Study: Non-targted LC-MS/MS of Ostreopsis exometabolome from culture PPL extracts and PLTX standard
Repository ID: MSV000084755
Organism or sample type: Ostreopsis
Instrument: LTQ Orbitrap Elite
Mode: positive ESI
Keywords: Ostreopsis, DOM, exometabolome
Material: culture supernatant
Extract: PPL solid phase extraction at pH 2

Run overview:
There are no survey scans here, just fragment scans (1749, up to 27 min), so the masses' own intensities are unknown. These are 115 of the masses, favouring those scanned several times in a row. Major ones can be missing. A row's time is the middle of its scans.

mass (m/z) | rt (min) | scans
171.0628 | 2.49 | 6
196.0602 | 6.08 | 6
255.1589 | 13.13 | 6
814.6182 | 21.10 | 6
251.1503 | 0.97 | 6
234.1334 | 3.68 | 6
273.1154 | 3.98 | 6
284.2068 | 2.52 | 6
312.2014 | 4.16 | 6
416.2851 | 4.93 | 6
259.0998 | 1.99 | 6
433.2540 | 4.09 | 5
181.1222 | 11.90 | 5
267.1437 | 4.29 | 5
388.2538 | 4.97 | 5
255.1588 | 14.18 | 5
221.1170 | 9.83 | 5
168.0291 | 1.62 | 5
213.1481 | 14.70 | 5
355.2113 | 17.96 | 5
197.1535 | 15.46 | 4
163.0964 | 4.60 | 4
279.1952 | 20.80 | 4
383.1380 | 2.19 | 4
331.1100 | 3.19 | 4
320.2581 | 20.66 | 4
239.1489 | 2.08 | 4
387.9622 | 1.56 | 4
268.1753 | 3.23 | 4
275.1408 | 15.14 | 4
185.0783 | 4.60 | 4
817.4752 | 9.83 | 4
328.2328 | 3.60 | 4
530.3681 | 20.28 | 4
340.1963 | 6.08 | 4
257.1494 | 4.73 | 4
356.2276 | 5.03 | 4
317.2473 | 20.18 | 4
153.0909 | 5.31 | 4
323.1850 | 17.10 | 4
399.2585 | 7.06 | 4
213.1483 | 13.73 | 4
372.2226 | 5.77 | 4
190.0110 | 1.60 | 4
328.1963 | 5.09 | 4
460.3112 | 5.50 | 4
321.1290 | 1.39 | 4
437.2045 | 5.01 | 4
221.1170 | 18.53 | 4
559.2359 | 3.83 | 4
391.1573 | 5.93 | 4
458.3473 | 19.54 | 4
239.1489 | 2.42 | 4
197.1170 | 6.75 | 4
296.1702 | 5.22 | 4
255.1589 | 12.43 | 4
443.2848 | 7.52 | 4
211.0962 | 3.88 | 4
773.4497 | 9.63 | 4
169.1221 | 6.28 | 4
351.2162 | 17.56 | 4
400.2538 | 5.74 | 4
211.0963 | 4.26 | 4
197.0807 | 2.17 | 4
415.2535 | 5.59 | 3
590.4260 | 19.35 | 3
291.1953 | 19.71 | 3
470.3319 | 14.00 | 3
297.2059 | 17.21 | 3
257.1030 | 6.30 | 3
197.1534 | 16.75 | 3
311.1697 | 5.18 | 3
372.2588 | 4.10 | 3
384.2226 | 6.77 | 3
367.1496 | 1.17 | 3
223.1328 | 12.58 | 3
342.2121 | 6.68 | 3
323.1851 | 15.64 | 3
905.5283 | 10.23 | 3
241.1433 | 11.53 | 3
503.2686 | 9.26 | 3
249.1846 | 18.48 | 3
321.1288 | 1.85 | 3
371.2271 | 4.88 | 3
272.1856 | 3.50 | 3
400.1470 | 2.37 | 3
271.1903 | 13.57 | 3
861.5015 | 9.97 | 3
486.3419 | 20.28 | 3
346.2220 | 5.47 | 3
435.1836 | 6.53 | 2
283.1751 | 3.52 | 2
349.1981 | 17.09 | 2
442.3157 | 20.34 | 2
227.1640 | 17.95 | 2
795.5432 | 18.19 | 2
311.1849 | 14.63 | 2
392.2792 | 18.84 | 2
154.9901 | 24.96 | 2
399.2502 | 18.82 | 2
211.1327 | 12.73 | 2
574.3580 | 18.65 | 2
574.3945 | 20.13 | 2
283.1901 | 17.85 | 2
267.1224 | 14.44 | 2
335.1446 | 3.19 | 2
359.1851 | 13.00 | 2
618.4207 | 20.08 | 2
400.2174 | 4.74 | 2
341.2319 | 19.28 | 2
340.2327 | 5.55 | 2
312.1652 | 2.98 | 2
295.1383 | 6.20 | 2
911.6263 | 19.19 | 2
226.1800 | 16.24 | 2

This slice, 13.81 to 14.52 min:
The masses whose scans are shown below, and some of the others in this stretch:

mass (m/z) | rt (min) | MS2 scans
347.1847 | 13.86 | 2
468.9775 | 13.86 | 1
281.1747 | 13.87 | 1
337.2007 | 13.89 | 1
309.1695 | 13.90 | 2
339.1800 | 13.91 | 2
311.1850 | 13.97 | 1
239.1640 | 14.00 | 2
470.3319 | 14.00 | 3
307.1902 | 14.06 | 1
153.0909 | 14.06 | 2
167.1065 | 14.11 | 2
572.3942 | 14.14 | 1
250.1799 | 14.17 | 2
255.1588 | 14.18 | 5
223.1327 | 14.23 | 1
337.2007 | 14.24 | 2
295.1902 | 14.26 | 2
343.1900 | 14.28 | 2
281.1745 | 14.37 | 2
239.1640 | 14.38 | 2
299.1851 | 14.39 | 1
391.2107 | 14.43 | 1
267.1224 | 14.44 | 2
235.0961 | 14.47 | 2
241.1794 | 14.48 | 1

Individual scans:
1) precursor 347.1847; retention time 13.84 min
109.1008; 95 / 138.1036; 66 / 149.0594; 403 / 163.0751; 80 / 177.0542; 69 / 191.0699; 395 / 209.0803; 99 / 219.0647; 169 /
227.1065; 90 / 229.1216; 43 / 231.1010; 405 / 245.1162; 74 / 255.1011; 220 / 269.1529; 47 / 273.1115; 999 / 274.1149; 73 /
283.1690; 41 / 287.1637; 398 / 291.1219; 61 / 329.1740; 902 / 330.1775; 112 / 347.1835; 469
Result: Composition C20H27O5+; not identified further. (p = 1.00).
Fragment ions: 347.1835 C20H27O5+ (precursor); 329.1740 C20H25O4+ loss of H2O; 291.1219 C16H19O5+ loss of C4H8; 287.1637 C18H23O3+ loss of C2H4O2; 283.1690 C19H23O2+ loss of CH2O2 + H2O; 273.1115 C16H17O4+ loss of C4H10O; 269.1529 C18H21O2+ loss of C2H6O3; 245.1162 C15H17O3+; 231.1010 C14H15O3+; 229.1216 C15H17O2+; 227.1065 C15H15O2+; 219.0647 C12H11O4+; 209.0803 C11H13O4+; 191.0699 C11H11O3+; 177.0542 C10H9O3+; 163.0751 C10H11O2+; 149.0594 C9H9O2+; 109.1008 C8H13+

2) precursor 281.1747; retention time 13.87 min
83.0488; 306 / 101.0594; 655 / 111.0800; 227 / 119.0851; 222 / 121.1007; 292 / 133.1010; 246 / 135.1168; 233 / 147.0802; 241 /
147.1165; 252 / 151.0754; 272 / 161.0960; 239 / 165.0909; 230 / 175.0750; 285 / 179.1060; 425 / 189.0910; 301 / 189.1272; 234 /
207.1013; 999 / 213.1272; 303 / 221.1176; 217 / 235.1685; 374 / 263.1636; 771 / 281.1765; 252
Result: Composition C16H25O4+; not identified further. (p = 1.00).
Fragment ions: 281.1765 C16H25O4+ (precursor); 263.1636 C16H23O3+ loss of H2O; 235.1685 C15H23O2+ loss of CH2O2; 221.1176 C13H17O3+ loss of C3H8O; 213.1272 C15H17O+; 207.1013 C12H15O3+ loss of C4H10O; 189.1272 C13H17O+ loss of C3H8O3; 179.1060 C11H15O2+; 165.0909 C10H13O2+; 161.0960 C11H13O+; 151.0754 C9H11O2+; 147.1165 C11H15+; 147.0802 C10H11O+; 135.1168 C10H15+; 133.1010 C10H13+; 121.1007 C9H13+; 119.0851 C9H11+; 111.0800 C7H11O+; 101.0594 C5H9O2+; 83.0488 C5H7O+

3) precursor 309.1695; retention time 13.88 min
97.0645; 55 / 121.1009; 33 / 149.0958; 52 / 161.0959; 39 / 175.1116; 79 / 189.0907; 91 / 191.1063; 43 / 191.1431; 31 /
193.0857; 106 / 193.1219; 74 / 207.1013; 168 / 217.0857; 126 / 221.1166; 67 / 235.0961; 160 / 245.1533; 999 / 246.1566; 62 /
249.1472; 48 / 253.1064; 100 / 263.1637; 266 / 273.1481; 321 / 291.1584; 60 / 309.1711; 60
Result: Composition C17H25O5+; not identified further. (p = 0.99).
Fragment ions: 309.1711 C17H25O5+ (precursor); 291.1584 C17H23O4+ loss of H2O; 273.1481 C17H21O3+ loss of 2 H2O; 263.1637 C16H23O3+ loss of CH2O2; 253.1064 C13H17O5+ loss of C4H8; 249.1472 C15H21O3+ loss of C2H4O2; 245.1533 C16H21O2+ loss of CH2O2 + H2O; 235.0961 C13H15O4+ loss of C4H10O; 221.1166 C13H17O3+ loss of C4H8O2; 207.1013 C12H15O3+; 193.1219 C12H17O2+; 193.0857 C11H13O3+; 191.1063 C12H15O2+; 189.0907 C12H13O2+; 175.1116 C12H15O+; 149.0958 C10H13O+; 97.0645 C6H9O+

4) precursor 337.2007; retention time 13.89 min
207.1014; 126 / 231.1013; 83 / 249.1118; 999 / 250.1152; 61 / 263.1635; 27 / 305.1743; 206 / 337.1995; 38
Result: Likely formula C19H28O5 ([M+H]+, ion C19H29O5+). (p = 0.84).
Fragment ions: 337.1995 C19H29O5+ (precursor); 305.1743 C18H25O4+ loss of CH4O; 249.1118 C14H17O4+ loss of C5H12O; 207.1014 C12H15O3+

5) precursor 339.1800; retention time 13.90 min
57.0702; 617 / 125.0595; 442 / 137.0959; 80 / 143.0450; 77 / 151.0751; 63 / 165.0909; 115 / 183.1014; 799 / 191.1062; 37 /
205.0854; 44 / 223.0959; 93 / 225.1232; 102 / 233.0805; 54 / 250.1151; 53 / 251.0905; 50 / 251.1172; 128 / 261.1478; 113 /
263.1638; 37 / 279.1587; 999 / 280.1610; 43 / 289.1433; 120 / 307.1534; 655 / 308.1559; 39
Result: Likely formula C18H26O6 ([M+H]+, ion C18H27O6+). (p = 0.94).
Fragment ions: 307.1534 C17H23O5+ loss of CH4O; 289.1433 C17H21O4+; 279.1587 C16H23O4+ loss of C2H4O2; 261.1478 C16H21O3+ loss of C2H6O3; 251.0905 C13H15O5+ loss of C5H12O; 223.0959 C12H15O4+; 205.0854 C12H13O3+; 183.1014 C10H15O3+; 165.0909 C10H13O2+; 151.0751 C9H11O2+; 137.0959 C9H13O+; 125.0595 C7H9O2+; 57.0702 C4H9+

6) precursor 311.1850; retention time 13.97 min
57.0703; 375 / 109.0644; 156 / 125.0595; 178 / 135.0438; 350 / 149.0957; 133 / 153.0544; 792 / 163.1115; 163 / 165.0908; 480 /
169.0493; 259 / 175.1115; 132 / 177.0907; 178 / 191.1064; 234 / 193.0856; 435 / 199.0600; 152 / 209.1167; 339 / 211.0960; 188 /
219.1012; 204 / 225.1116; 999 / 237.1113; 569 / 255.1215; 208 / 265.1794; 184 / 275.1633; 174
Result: Composition C17H27O5+; not identified further. (p = 0.99).
Fragment ions: 275.1633 C17H23O3+ loss of 2 H2O; 265.1794 C16H25O3+ loss of CH2O2; 255.1215 C13H19O5+ loss of C4H8; 237.1113 C13H17O4+ loss of C4H10O; 225.1116 C12H17O4+ loss of C5H10O; 211.0960 C11H15O4+; 209.1167 C12H17O3+; 199.0600 C9H11O5+; 193.0856 C11H13O3+; 191.1064 C12H15O2+; 177.0907 C11H13O2+; 175.1115 C12H15O+; 169.0493 C8H9O4+; 165.0908 C10H13O2+; 163.1115 C11H15O+; 153.0544 C8H9O3+; 149.0957 C10H13O+; 135.0438 C8H7O2+; 125.0595 C7H9O2+; 109.0644 C7H9O+; 57.0703 C4H9+

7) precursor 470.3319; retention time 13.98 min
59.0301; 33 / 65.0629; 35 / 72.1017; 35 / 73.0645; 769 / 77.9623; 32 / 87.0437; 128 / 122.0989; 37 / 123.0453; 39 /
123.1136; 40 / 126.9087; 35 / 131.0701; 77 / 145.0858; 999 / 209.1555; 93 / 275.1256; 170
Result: Likely formula C22H44O9 ([M+NH4]+, ion C22H48NO9+). (p = 0.87).
Fragment ions: 145.0858 C7H13O3+; 131.0701 C6H11O3+; 87.0437 C4H7O2+; 73.0645 C4H9O+

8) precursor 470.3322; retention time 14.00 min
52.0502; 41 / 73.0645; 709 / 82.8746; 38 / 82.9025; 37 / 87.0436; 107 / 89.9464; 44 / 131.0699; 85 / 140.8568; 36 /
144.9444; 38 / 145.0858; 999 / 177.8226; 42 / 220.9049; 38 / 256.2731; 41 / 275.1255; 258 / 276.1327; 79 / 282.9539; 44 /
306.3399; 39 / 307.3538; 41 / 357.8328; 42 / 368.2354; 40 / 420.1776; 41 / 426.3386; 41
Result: Low-mass fragments fit 145.0858 C7H13O3+, 131.0699 C6H11O3+, 87.0436 C4H7O2+, 73.0645 C4H9O+. Candidate ion formulas, none certain: C22H48NO9+ 0.31.

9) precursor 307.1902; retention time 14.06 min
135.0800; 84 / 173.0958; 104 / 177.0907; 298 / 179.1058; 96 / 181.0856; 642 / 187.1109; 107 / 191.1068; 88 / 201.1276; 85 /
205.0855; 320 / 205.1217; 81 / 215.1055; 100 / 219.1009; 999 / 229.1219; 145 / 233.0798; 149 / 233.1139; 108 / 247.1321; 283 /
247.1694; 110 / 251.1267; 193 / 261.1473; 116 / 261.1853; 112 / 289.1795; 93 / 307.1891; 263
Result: Composition C18H27O4+; not identified further. (p = 0.98).
Fragment ions: 307.1891 C18H27O4+ (precursor); 289.1795 C18H25O3+ loss of H2O; 261.1853 C17H25O2+ loss of CH2O2; 261.1473 C16H21O3+ loss of C2H6O; 251.1267 C14H19O4+ loss of C4H8; 247.1694 C16H23O2+ loss of C2H4O2; 247.1321 C15H19O3+ loss of C3H8O; 229.1219 C15H17O2+; 219.1009 C13H15O3+ loss of C5H12O; 205.1217 C13H17O2+; 205.0855 C12H13O3+; 201.1276 C14H17O+; 191.1068 C12H15O2+; 187.1109 C13H15O+; 181.0856 C10H13O3+; 179.1058 C11H15O2+; 177.0907 C11H13O2+; 173.0958 C12H13O+; 135.0800 C9H11O+

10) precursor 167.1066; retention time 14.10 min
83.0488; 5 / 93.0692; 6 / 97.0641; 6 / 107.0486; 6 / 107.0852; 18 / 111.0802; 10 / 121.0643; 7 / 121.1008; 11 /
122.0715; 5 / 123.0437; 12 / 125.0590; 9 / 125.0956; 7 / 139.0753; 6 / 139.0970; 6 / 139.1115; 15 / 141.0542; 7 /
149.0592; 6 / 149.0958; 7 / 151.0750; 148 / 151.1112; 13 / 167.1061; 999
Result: Likely formula C10H14O2 ([M+H]+, ion C10H15O2+). (p = 0.93).
Fragment ions: 167.1061 C10H15O2+ (precursor); 151.0750 C9H11O2+ loss of CH4; 149.0958 C10H13O+ loss of H2O; 139.1115 C9H15O+ loss of CO; 139.0753 C8H11O2+ loss of C2H4; 125.0956 C8H13O+ loss of C2H2O; 125.0590 C7H9O2+ loss of C3H6; 123.0437 C7H7O2+ loss of C3H8; 121.1008 C9H13+ loss of CH2O2; 121.0643 C8H9O+ loss of C2H6O; 111.0802 C7H11O+ loss of C3H4O; 107.0852 C8H11+ loss of C2H4O2; 107.0486 C7H7O+ loss of C3H8O; 97.0641 C6H9O+ loss of C4H6O; 93.0692 C7H9+ loss of C3H6O2

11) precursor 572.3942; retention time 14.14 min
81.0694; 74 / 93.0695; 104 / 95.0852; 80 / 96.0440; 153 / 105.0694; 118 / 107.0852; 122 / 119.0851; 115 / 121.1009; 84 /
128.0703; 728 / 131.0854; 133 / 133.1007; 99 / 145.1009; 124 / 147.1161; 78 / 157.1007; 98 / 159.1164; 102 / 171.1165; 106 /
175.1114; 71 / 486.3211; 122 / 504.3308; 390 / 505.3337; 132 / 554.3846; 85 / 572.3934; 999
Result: Composition C34H54NO6+; not identified further. (p = 0.99).
Fragment ions: 572.3934 C34H54NO6+ (precursor); 554.3846 C34H52NO5+ loss of H2O; 504.3308 C29H46NO6+ loss of C5H8; 486.3211 C29H44NO5+ loss of C5H10O; 175.1114 C12H15O+; 171.1165 C13H15+; 159.1164 C12H15+; 157.1007 C12H13+; 147.1161 C11H15+; 145.1009 C11H13+; 133.1007 C10H13+; 131.0854 C10H11+; 128.0703 C6H10NO2+; 121.1009 C9H13+; 119.0851 C9H11+; 107.0852 C8H11+; 105.0694 C8H9+; 96.0440 C5H6NO+; 95.0852 C7H11+; 93.0695 C7H9+; 81.0694 C6H9+

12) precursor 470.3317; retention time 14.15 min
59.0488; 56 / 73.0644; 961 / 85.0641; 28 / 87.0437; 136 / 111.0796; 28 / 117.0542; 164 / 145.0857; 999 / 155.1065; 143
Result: Likely formula C22H44O9 ([M+NH4]+, ion C22H48NO9+). (p = 0.89).
Fragment ions: 155.1065 C9H15O2+; 145.0857 C7H13O3+; 117.0542 C5H9O3+; 87.0437 C4H7O2+; 73.0644 C4H9O+; 59.0488 C3H7O+

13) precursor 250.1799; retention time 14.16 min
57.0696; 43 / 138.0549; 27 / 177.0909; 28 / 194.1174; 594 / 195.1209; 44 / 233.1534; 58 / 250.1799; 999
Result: [M+H]+ of C15H23NO2; best candidate, uncertain: 3,5-ditert-butyl-4-hydroxybenzamide, CC(C)(C)c1cc(C(N)=O)cc(C(C)(C)C)c1O. (p = 0.61).
Possible structures for C15H23NO2 [M+H]+ (probability): 3,5-ditert-butyl-4-hydroxybenzamide, CC(C)(C)c1cc(C(N)=O)cc(C(C)(C)C)c1O, p=61%; 2,3-ditert-butyl-4-hydroxybenzamide, CC(C)(C)c1c(O)ccc(C(N)=O)c1C(C)(C)C, p=4%; not listed, p=35%
Fragment ions: 250.1799 C15H24NO2+ (precursor); 233.1534 C15H21O2+ loss of NH3; 194.1174 C11H16NO2+ loss of C4H8; 177.0909 C11H13O2+ loss of C4H11N; 138.0549 C7H8NO2+; 57.0696 C4H9+

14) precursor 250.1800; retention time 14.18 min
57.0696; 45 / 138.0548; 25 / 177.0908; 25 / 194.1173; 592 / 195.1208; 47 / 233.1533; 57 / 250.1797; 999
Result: [M+H]+ of C15H23NO2; best candidate, uncertain: 3,5-ditert-butyl-4-hydroxybenzamide, CC(C)(C)c1cc(C(N)=O)cc(C(C)(C)C)c1O. (p = 0.61). Class: Benzene and substituted derivatives.
Possible structures for C15H23NO2 [M+H]+ (probability): 3,5-ditert-butyl-4-hydroxybenzamide, CC(C)(C)c1cc(C(N)=O)cc(C(C)(C)C)c1O, p=61%; 2,3-ditert-butyl-4-hydroxybenzamide, CC(C)(C)c1c(O)ccc(C(N)=O)c1C(C)(C)C, p=4%; not listed, p=35%
Fragment ions: 250.1797 C15H24NO2+ (precursor); 233.1533 C15H21O2+ loss of NH3; 194.1173 C11H16NO2+ loss of C4H8; 177.0908 C11H13O2+ loss of C4H11N; 138.0548 C7H8NO2+; 57.0696 C4H9+

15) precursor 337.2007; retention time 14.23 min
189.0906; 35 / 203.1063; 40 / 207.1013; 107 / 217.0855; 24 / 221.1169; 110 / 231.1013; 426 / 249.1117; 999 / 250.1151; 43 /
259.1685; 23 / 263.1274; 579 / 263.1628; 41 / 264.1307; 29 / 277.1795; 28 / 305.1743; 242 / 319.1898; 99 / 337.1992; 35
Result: Composition C19H29O5+; not identified further. (p = 0.96).
Fragment ions: 337.1992 C19H29O5+ (precursor); 319.1898 C19H27O4+ loss of H2O; 305.1743 C18H25O4+ loss of CH4O; 263.1628 C16H23O3+ loss of C3H6O2; 263.1274 C15H19O4+ loss of C4H10O; 249.1117 C14H17O4+ loss of C5H12O; 221.1169 C13H17O3+; 207.1013 C12H15O3+; 203.1063 C13H15O2+

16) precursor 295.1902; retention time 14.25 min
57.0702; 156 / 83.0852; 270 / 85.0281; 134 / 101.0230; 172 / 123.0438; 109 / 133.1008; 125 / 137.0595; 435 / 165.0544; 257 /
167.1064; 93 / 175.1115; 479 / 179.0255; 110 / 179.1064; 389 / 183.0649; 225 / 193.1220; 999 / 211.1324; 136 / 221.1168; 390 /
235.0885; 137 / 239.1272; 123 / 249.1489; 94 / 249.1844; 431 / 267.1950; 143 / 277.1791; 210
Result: Composition C17H27O4+; not identified further. (p = 0.99).
Fragment ions: 277.1791 C17H25O3+ loss of H2O; 267.1950 C16H27O3+ loss of CO; 249.1844 C16H25O2+ loss of CH2O2; 249.1489 C15H21O3+ loss of C2H6O; 239.1272 C13H19O4+ loss of C4H8; 221.1168 C13H17O3+ loss of C4H10O; 211.1324 C12H19O3+ loss of C5H8O; 193.1220 C12H17O2+; 183.0649 C9H11O4+; 179.1064 C11H15O2+; 175.1115 C12H15O+; 167.1064 C10H15O2+; 165.0544 C9H9O3+; 137.0595 C8H9O2+; 133.1008 C10H13+; 123.0438 C7H7O2+; 101.0230 C4H5O3+; 85.0281 C4H5O2+; 83.0852 C6H11+; 57.0702 C4H9+

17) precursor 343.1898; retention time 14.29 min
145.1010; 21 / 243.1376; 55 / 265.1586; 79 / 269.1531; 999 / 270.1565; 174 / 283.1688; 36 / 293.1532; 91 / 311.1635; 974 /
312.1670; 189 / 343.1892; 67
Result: Composition C21H27O4+; not identified further. (p = 1.00).
Fragment ions: 343.1892 C21H27O4+ (precursor); 311.1635 C20H23O3+ loss of CH4O; 293.1532 C20H21O2+; 269.1531 C18H21O2+ loss of C3H6O2; 265.1586 C19H21O+ loss of C2H6O3; 243.1376 C16H19O2+

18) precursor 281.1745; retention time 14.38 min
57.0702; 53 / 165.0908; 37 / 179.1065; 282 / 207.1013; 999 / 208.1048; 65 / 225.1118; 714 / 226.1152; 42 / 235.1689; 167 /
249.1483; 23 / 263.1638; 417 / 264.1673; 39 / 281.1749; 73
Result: Likely formula C16H24O4 ([M+H]+, ion C16H25O4+). (p = 0.95).
Fragment ions: 281.1749 C16H25O4+ (precursor); 263.1638 C16H23O3+ loss of H2O; 235.1689 C15H23O2+ loss of CH2O2; 225.1118 C12H17O4+ loss of C4H8; 207.1013 C12H15O3+ loss of C4H10O; 179.1065 C11H15O2+; 57.0702 C4H9+

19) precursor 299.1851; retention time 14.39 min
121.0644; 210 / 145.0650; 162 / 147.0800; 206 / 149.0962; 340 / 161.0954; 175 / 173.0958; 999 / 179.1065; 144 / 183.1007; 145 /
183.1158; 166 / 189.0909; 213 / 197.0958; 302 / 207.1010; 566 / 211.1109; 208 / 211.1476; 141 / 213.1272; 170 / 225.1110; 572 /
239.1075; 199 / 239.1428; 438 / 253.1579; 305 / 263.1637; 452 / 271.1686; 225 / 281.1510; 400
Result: Probably not a sample metabolite as such: calcium adduct ion, CaC11H30N3O2Na+. (p = 0.51)

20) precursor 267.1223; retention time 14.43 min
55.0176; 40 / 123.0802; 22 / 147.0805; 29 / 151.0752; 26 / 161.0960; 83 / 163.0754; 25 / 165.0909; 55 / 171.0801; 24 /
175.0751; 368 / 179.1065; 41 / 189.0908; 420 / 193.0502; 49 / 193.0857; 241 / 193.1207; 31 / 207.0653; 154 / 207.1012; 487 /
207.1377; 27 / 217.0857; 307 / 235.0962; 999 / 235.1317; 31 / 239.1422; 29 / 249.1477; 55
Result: Composition C14H19O5+; not identified further. (p = 1.00).
Fragment ions: 235.0962 C13H15O4+ loss of CH4O; 217.0857 C13H13O3+; 207.1012 C12H15O3+ loss of C2H4O2; 207.0653 C11H11O4+ loss of C3H8O; 193.0857 C11H13O3+ loss of C3H6O2; 189.0908 C12H13O2+ loss of C2H6O3; 179.1065 C11H15O2+ loss of C3H4O3; 175.0751 C11H11O2+ loss of C3H8O3; 165.0909 C10H13O2+; 161.0960 C11H13O+; 55.0176 C3H3O+

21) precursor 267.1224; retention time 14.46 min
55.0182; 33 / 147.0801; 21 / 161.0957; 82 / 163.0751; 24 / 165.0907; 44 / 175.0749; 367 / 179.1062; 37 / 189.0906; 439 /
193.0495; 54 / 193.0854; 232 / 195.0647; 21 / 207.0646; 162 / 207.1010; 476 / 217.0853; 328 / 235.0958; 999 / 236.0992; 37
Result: Likely formula C14H18O5 ([M+H]+, ion C14H19O5+). (p = 0.88).
Fragment ions: 235.0958 C13H15O4+ loss of CH4O; 217.0853 C13H13O3+; 207.1010 C12H15O3+ loss of C2H4O2; 207.0646 C11H11O4+ loss of C3H8O; 193.0854 C11H13O3+ loss of C3H6O2; 193.0495 C10H9O4+ loss of C4H10O; 189.0906 C12H13O2+ loss of C2H6O3; 175.0749 C11H11O2+ loss of C3H8O3; 165.0907 C10H13O2+; 161.0957 C11H13O+

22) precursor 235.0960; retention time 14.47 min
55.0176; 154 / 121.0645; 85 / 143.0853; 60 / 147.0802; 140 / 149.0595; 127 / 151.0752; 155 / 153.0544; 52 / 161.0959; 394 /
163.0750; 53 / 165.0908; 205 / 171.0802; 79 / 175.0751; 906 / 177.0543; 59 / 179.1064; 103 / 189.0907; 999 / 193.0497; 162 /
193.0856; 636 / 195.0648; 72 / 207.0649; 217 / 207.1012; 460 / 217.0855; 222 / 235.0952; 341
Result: Composition C13H15O4+; not identified further. (p = 1.00).
Fragment ions: 235.0952 C13H15O4+ (precursor); 217.0855 C13H13O3+ loss of H2O; 207.1012 C12H15O3+ loss of CO; 207.0649 C11H11O4+ loss of C2H4; 195.0648 C10H11O4+ loss of C3H4; 193.0856 C11H13O3+ loss of C2H2O; 193.0497 C10H9O4+ loss of C3H6; 189.0907 C12H13O2+ loss of CH2O2; 179.1064 C11H15O2+ loss of C2O2; 177.0543 C10H9O3+ loss of C3H6O; 175.0751 C11H11O2+ loss of C2H4O2; 171.0802 C12H11O+ loss of CH2O2 + H2O; 165.0908 C10H13O2+ loss of C3H2O2; 163.0750 C10H11O2+ loss of C3H4O2; 161.0959 C11H13O+ loss of C2H2O3; 153.0544 C8H9O3+ loss of C5H6O; 151.0752 C9H11O2+ loss of C4H4O2; 149.0595 C9H9O2+ loss of C4H6O2; 147.0802 C10H11O+ loss of C3H4O3; 143.0853 C11H11+ loss of C2H4O4; 121.0645 C8H9O+; 55.0176 C3H3O+

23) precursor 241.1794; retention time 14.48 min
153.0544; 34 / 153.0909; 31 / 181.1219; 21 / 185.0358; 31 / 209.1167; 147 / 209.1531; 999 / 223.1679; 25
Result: Likely formula C14H24O3 ([M+H]+, ion C14H25O3+). (p = 0.73).
Fragment ions: 209.1531 C13H21O2+ loss of CH4O

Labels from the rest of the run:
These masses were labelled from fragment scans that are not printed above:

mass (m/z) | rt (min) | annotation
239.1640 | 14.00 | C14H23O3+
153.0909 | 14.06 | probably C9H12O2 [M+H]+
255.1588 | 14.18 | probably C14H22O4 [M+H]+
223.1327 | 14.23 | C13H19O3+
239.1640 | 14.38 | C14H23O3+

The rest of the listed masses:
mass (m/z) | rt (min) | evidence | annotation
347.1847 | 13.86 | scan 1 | C20H27O5+
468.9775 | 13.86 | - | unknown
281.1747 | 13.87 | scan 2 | C16H25O4+
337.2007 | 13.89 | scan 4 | probably C19H28O5 [M+H]+
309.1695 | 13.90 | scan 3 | C17H25O5+
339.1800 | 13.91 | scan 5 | probably C18H26O6 [M+H]+
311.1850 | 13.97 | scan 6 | C17H27O5+
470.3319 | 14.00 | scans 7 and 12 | probably C22H44O9 [M+NH4]+
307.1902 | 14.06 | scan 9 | C18H27O4+
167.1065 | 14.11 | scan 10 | probably C10H14O2 [M+H]+
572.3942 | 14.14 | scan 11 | C34H54NO6+
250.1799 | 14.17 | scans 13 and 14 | tentatively 3,5-ditert-butyl-4-hydroxybenzamide, C15H23NO2 [M+H]+, usually a lab contaminant
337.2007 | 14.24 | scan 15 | C19H29O5+
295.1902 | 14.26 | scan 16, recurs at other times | C17H27O4+ (perhaps background, or a peak's tail)
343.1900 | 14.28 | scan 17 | C21H27O4+
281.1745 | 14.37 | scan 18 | probably C16H24O4 [M+H]+
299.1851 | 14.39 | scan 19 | probably a calcium adduct ion
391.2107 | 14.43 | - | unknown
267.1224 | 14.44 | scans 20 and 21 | probably C14H18O5 [M+H]+
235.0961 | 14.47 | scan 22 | C13H15O4+
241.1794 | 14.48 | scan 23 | probably C14H24O3 [M+H]+